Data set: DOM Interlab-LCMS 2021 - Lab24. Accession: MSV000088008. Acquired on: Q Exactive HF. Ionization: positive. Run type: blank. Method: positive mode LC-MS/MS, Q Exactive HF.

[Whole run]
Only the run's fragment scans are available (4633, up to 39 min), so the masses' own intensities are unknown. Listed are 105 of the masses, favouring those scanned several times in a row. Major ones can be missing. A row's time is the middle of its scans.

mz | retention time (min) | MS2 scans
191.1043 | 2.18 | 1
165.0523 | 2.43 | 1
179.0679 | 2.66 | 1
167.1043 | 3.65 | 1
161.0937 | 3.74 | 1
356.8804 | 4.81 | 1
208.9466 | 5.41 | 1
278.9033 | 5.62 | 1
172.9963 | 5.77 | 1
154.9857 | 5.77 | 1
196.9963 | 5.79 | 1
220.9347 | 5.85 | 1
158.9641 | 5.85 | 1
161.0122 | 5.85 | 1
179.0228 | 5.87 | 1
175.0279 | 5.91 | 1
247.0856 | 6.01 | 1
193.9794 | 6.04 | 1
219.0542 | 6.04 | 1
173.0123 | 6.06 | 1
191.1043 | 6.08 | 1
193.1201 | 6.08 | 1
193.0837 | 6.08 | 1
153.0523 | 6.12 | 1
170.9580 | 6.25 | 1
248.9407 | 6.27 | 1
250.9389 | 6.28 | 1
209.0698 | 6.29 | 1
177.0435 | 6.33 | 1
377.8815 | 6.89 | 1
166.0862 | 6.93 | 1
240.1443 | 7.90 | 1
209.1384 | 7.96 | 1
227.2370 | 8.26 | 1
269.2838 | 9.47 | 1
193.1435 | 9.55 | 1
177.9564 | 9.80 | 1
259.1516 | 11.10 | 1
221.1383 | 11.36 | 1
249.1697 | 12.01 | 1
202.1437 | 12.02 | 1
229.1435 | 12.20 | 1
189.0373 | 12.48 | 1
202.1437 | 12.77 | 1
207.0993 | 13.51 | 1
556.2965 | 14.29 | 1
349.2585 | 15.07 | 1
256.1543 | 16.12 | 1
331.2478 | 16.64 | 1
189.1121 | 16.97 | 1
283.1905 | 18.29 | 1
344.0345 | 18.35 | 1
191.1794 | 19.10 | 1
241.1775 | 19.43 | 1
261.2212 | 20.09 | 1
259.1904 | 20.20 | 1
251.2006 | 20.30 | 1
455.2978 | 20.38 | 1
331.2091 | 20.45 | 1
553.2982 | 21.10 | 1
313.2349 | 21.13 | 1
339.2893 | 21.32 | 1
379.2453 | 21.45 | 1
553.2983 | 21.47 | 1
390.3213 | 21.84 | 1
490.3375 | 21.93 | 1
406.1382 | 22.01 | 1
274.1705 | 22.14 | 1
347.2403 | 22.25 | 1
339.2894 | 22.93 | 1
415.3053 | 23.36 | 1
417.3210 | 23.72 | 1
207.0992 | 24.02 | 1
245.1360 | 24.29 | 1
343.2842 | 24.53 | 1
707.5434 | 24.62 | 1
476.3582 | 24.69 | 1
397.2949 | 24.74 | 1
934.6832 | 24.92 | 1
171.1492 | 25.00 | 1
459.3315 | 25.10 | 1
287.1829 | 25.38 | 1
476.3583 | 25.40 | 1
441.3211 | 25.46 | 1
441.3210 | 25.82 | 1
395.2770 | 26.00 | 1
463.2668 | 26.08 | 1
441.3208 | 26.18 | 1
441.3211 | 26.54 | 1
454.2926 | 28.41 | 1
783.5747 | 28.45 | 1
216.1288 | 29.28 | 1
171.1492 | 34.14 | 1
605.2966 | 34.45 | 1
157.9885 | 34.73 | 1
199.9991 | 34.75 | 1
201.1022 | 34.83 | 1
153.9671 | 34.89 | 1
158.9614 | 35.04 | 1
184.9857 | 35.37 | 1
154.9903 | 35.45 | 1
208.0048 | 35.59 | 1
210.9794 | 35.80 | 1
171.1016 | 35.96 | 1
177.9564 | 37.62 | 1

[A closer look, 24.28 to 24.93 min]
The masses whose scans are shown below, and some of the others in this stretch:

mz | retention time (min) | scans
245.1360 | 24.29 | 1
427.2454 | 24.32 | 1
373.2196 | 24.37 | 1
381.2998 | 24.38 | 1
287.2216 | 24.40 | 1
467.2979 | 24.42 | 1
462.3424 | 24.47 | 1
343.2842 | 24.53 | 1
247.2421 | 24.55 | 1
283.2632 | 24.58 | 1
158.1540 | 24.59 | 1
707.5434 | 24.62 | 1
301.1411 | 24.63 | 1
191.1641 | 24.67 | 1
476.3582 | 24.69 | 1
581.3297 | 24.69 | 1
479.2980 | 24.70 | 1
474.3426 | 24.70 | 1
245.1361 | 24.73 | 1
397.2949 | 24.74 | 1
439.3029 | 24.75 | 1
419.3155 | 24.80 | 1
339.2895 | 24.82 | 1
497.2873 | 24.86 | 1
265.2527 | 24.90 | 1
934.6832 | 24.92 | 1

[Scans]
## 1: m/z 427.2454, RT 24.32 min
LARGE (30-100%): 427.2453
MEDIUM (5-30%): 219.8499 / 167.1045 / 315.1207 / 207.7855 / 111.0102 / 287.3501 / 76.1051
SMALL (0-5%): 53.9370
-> Composition C24H36NaO5+; not identified further. A better scan would help confirm this.

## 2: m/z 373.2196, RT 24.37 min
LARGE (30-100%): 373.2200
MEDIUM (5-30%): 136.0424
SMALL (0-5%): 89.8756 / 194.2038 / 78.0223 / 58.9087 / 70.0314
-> Reads as siloxane background ion. A better scan would help confirm this.

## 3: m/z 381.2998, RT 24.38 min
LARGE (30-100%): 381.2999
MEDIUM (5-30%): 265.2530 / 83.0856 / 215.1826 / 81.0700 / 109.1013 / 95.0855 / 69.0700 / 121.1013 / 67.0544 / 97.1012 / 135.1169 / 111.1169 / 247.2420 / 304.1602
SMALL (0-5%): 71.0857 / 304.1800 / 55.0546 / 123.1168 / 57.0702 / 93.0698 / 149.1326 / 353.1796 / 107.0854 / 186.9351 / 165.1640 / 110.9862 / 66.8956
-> Composition C23H41O4+; not identified further.
Assigned peaks:
381.2999: C23H41O4+ precursor
265.2530: C18H33O+
247.2420: C18H31+
165.1640: C12H21+
149.1326: C11H17+
135.1169: C10H15+
123.1168: C9H15+
121.1013: C9H13+
111.1169: C8H15+
109.1013: C8H13+
107.0854: C8H11+
97.1012: C7H13+
95.0855: C7H11+
93.0698: C7H9+
83.0856: C6H11+
81.0700: C6H9+
71.0857: C5H11+
69.0700: C5H9+
67.0544: C5H7+
57.0702: C4H9+
55.0546: C4H7+

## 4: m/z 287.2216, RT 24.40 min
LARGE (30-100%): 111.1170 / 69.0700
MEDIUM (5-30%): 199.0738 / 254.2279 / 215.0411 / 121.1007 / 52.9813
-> Tentatively 2,2,4-Trimethyl-1,3-pentadienol diisobutyrate, CC(C)C(=O)OCC(C)(C)C(OC(=O)C(C)C)C(C)C (C16H30O4, [M+H]+). Class: Carboxylic acids and derivatives.
Structure candidates for C16H30O4 [M+H]+, most likely first:
2,2,4-Trimethyl-1,3-pentadienol diisobutyrate, CC(C)C(=O)OCC(C)(C)C(OC(=O)C(C)C)C(C)C: 0.65
not listed: 0.35
Assigned peaks:
121.1007: C9H13+
111.1170: C8H15+
69.0700: C5H9+

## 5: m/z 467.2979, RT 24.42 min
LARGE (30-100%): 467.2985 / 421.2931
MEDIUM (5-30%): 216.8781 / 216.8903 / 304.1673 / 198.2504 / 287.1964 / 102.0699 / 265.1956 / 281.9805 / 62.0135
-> Best ion formula, uncertain: C24H44NaO7+. A better scan would help confirm this.

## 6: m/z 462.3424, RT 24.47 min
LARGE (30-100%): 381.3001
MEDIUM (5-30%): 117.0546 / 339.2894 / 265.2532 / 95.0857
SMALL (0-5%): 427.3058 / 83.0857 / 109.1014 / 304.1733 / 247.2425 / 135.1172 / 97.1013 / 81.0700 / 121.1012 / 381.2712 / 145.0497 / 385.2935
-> C24H48NO7+; most likely C24H44O7 as [M+NH4]+. No structure assigned.
Assigned peaks:
427.3058: C24H43O6+ loss of H2O + NH3
381.3001: C23H41O4+
339.2894: C21H39O3+
265.2532: C18H33O+
117.0546: C5H9O3+
109.1014: C8H13+
95.0857: C7H11+
83.0857: C6H11+

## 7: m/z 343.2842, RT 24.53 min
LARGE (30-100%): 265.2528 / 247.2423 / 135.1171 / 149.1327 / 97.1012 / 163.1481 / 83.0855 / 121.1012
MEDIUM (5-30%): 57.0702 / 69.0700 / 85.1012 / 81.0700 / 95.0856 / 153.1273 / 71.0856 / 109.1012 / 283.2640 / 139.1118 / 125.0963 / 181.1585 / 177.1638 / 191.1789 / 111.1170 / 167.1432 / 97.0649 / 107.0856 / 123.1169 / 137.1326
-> [M+H]+ of C20H38O4; a weak lead is 9-acetyloxyoctadecanoic acid, CCCCCCCCCC(CCCCCCCC(=O)O)OC(C)=O or something close to it. Class: Fatty Acyls.
Structure candidates for C20H38O4 [M+H]+, most likely first:
9-acetyloxyoctadecanoic acid, CCCCCCCCCC(CCCCCCCC(=O)O)OC(C)=O: 0.09
12-acetyloxyoctadecanoic acid, CCCCCCC(CCCCCCCCCCC(=O)O)OC(C)=O: 0.07
8-acetyloxyoctadecanoic acid, CCCCCCCCCCC(CCCCCCC(=O)O)OC(C)=O: 0.05
10-acetyloxyoctadecanoic acid, CCCCCCCCC(CCCCCCCCC(=O)O)OC(C)=O: 0.03
not listed: 0.76
Assigned peaks:
283.2640: C18H35O2+ loss of C2H4O2
265.2528: C18H33O+ loss of C2H6O3
247.2423: C18H31+
181.1585: C12H21O+
177.1638: C13H21+
167.1432: C11H19O+
163.1481: C12H19+
153.1273: C10H17O+
149.1327: C11H17+
139.1118: C9H15O+
137.1326: C10H17+
135.1171: C10H15+
125.0963: C8H13O+
123.1169: C9H15+
121.1012: C9H13+
111.1170: C8H15+
109.1012: C8H13+
107.0856: C8H11+
97.1012: C7H13+
97.0649: C6H9O+
95.0856: C7H11+
85.1012: C6H13+
83.0855: C6H11+
81.0700: C6H9+
71.0856: C5H11+
69.0700: C5H9+
57.0702: C4H9+

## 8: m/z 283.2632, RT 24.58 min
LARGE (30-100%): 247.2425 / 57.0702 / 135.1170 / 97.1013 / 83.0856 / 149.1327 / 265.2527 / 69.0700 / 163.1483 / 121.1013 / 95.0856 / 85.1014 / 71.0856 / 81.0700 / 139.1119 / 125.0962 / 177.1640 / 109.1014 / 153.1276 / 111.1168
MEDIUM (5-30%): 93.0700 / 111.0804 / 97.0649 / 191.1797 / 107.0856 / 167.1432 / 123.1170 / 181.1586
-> Composition C18H35O2+; not identified further.
Assigned peaks:
265.2527: C18H33O+ loss of H2O
247.2425: C18H31+ loss of 2 H2O
181.1586: C12H21O+
167.1432: C11H19O+
153.1276: C10H17O+
149.1327: C11H17+
139.1119: C9H15O+
135.1170: C10H15+
125.0962: C8H13O+
123.1170: C9H15+
121.1013: C9H13+
111.1168: C8H15+
111.0804: C7H11O+
109.1014: C8H13+
107.0856: C8H11+
97.1013: C7H13+
97.0649: C6H9O+
95.0856: C7H11+
93.0700: C7H9+
85.1014: C6H13+
83.0856: C6H11+
81.0700: C6H9+
71.0856: C5H11+
69.0700: C5H9+
57.0702: C4H9+

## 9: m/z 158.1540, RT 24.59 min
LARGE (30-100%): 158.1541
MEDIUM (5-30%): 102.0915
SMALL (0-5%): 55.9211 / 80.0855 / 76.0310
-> C9H20NO+; most likely C9H19NO as [M+H]+. No structure assigned.
Assigned peaks:
158.1541: C9H20NO+ precursor
102.0915: C5H12NO+ loss of C4H8

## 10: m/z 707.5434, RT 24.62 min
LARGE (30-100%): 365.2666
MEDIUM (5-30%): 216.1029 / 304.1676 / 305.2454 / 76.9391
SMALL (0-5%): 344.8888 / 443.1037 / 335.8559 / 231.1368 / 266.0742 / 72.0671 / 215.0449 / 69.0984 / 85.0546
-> C40H76NaO8+; most likely C20H38O4 as [2M+Na]+. No structure assigned. This ion alone may not settle the call.
Assigned peaks:
365.2666: C20H38NaO4+
305.2454: C18H34NaO2+
304.1676: C18H24O4+•

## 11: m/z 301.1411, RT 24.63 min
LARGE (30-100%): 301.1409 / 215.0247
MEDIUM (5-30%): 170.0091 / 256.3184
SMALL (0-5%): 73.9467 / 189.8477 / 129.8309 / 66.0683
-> Composition C16H22NaO4+; not identified further. This ion alone may not settle the call.

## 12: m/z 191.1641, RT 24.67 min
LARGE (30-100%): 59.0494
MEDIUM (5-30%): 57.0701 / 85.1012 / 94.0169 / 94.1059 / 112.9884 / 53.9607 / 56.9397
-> C10H23O3+; most likely C10H22O3 as [M+H]+. No structure assigned. Class: Organooxygen compounds.
Assigned peaks:
85.1012: C6H13+
59.0494: C3H7O+
57.0701: C4H9+

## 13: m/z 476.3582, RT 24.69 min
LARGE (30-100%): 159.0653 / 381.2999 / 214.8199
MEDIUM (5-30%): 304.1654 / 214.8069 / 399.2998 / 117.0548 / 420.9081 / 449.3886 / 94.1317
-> Best ion formula, uncertain: C25H50NO7+.
Assigned peaks:
381.2999: C23H41O4+
159.0653: C7H11O4+
117.0548: C5H9O3+

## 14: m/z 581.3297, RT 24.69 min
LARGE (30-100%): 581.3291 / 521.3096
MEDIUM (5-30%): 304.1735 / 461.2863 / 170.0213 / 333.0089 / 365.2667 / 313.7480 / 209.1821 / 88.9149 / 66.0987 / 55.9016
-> Composition C29H50NaO10+; not identified further. A better scan would help confirm this.

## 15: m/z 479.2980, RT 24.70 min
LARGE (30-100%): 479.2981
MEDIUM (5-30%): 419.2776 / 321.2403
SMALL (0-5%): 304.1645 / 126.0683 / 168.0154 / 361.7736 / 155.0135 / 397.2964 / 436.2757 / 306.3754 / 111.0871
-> C25H44NaO7+; most likely C25H44O7 as [M+Na]+. No structure assigned.
Assigned peaks:
479.2981: C25H44NaO7+ precursor
419.2776: C23H40NaO5+ loss of C2H4O2
397.2964: C23H41O5+ loss of C2H3NaO2
321.2403: C18H34NaO3+
304.1645: C16H25NaO4+•

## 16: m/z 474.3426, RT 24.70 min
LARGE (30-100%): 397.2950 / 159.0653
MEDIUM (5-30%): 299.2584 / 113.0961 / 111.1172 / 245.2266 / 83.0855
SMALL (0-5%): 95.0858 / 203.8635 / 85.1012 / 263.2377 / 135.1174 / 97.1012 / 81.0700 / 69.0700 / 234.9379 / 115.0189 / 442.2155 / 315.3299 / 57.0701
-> Elutes with scan 15, and together they fit one molecule, C25H44O7, as [M+Na]+ there and [M+NH4]+ here. The ion is then C25H48NO7+.
Assigned peaks:
397.2950: C23H41O5+ loss of C2H7NO2
299.2584: C18H35O3+
263.2377: C18H31O+
245.2266: C18H29+
159.0653: C7H11O4+
135.1174: C10H15+
113.0961: C7H13O+
111.1172: C8H15+
97.1012: C7H13+
95.0858: C7H11+
85.1012: C6H13+
83.0855: C6H11+
81.0700: C6H9+
69.0700: C5H9+

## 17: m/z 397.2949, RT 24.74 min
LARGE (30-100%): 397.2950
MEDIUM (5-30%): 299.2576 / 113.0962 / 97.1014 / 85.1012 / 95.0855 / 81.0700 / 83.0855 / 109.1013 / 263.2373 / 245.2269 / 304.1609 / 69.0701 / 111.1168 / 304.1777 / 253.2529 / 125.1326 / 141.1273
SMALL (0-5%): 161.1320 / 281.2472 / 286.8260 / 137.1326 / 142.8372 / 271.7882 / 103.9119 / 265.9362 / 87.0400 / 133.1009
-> Composition C23H41O5+; not identified further.
Assigned peaks:
397.2950: C23H41O5+ precursor
299.2576: C18H35O3+ loss of C5H6O2
281.2472: C18H33O2+
263.2373: C18H31O+
253.2529: C17H33O+
245.2269: C18H29+
161.1320: C12H17+
141.1273: C9H17O+
137.1326: C10H17+
133.1009: C10H13+
125.1326: C9H17+
113.0962: C7H13O+
111.1168: C8H15+
109.1013: C8H13+
97.1014: C7H13+
95.0855: C7H11+
85.1012: C6H13+
83.0855: C6H11+
81.0700: C6H9+
69.0701: C5H9+

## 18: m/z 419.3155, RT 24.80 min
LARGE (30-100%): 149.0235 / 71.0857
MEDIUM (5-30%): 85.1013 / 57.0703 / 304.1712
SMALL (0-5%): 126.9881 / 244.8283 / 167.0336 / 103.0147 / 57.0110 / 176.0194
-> Candidate ion formulas, none certain: C26H43O4+, score 0.88. The first would be C26H42O4 as [M+H]+. Assuming C26H43O4+: fragment formulas: 167.0336 C8H7O4+, 149.0235 C8H5O3+, 85.1013 C6H13+, 71.0857 C5H11+, 57.0703 C4H9+.

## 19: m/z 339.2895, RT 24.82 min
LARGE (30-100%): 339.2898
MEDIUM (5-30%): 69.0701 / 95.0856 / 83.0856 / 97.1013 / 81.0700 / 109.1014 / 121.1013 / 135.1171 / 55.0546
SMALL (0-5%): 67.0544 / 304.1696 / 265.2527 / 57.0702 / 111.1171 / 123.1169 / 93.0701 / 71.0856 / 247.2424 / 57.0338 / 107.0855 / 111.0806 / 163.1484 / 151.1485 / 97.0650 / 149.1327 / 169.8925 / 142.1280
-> C21H39O3+; most likely C21H40O4 as [M+H-H2O]+. No structure assigned. Class: Glycerolipids.
Assigned peaks:
339.2898: C21H39O3+ precursor
265.2527: C18H33O+ loss of C3H6O2
247.2424: C18H31+ loss of C3H8O3
163.1484: C12H19+
151.1485: C11H19+
149.1327: C11H17+
135.1171: C10H15+
123.1169: C9H15+
121.1013: C9H13+
111.1171: C8H15+
111.0806: C7H11O+
109.1014: C8H13+
107.0855: C8H11+
97.1013: C7H13+
97.0650: C6H9O+
95.0856: C7H11+
93.0701: C7H9+
83.0856: C6H11+
81.0700: C6H9+
71.0856: C5H11+
69.0701: C5H9+
67.0544: C5H7+
57.0702: C4H9+
57.0338: C3H5O+
55.0546: C4H7+

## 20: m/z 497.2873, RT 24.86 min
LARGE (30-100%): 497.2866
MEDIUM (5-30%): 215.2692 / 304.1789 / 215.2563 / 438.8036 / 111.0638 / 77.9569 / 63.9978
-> Best ion formula, uncertain: C25H46KO7+. This ion alone may not settle the call.

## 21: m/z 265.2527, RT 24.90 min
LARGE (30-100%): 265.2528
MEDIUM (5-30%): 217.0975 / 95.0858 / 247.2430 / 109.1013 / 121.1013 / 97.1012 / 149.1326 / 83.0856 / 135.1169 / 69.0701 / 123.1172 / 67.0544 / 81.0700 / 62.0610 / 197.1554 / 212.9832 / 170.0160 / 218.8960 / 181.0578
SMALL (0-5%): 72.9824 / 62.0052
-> Composition C18H33O+; not identified further.
Assigned peaks:
265.2528: C18H33O+ precursor
247.2430: C18H31+ loss of H2O
149.1326: C11H17+
135.1169: C10H15+
123.1172: C9H15+
121.1013: C9H13+
109.1013: C8H13+
97.1012: C7H13+
95.0858: C7H11+
83.0856: C6H11+
81.0700: C6H9+
69.0701: C5H9+
67.0544: C5H7+

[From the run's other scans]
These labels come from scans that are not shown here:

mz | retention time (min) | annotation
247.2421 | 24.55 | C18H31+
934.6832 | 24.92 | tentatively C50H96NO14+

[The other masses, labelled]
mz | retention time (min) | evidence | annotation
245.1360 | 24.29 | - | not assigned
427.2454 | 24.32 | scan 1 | probably C24H36NaO5+
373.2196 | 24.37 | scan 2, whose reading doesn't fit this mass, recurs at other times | not assigned (perhaps background, or a peak's tail)
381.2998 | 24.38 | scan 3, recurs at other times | C23H41O4+ (perhaps background, or a peak's tail)
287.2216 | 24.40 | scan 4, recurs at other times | tentatively 2,2,4-Trimethyl-1,3-pentadienol diisobutyrate, C16H30O4 [M+H]+, usually a lab contaminant (perhaps background, or a peak's tail)
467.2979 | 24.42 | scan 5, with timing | probably [M+Na]+ of the molecule that gives 462.3424 (C24H44O7)
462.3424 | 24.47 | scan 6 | probably C24H44O7 [M+NH4]+
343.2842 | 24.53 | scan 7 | tentatively 9-acetyloxyoctadecanoic acid or an isomer, C20H38O4 [M+H]+
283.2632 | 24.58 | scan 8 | C18H35O2+
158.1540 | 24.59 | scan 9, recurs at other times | probably C9H19NO [M+H]+ (perhaps background, or a peak's tail)
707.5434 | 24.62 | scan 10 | probably C20H38O4 [2M+Na]+
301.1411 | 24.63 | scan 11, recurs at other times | probably C16H22NaO4+ (perhaps background, or a peak's tail)
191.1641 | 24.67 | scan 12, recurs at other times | probably C10H22O3 [M+H]+ (perhaps background, or a peak's tail)
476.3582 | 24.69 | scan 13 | tentatively C25H50NO7+
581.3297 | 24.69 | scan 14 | probably C29H50NaO10+
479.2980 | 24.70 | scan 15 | probably C25H44O7 [M+Na]+
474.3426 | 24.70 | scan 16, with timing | probably [M+NH4]+ of the molecule that gives 479.2980 (C25H44O7)
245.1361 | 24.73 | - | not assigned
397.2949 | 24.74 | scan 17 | C23H41O5+
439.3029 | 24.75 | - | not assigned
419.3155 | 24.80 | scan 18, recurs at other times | not assigned (perhaps background, or a peak's tail)
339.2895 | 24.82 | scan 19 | probably C21H40O4 [M+H-H2O]+
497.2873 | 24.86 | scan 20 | tentatively C25H46KO7+
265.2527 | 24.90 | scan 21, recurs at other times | C18H33O+ (perhaps background, or a peak's tail)

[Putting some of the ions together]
- At 24.47 min, 2 masses probably come from one molecule, C24H44O7: 462.3424 [M+NH4]+ and 467.2979 [M+Na]+.
- At 24.70 min, 2 masses probably come from one molecule, C25H44O7: 479.2980 [M+Na]+ and 474.3426 [M+NH4]+.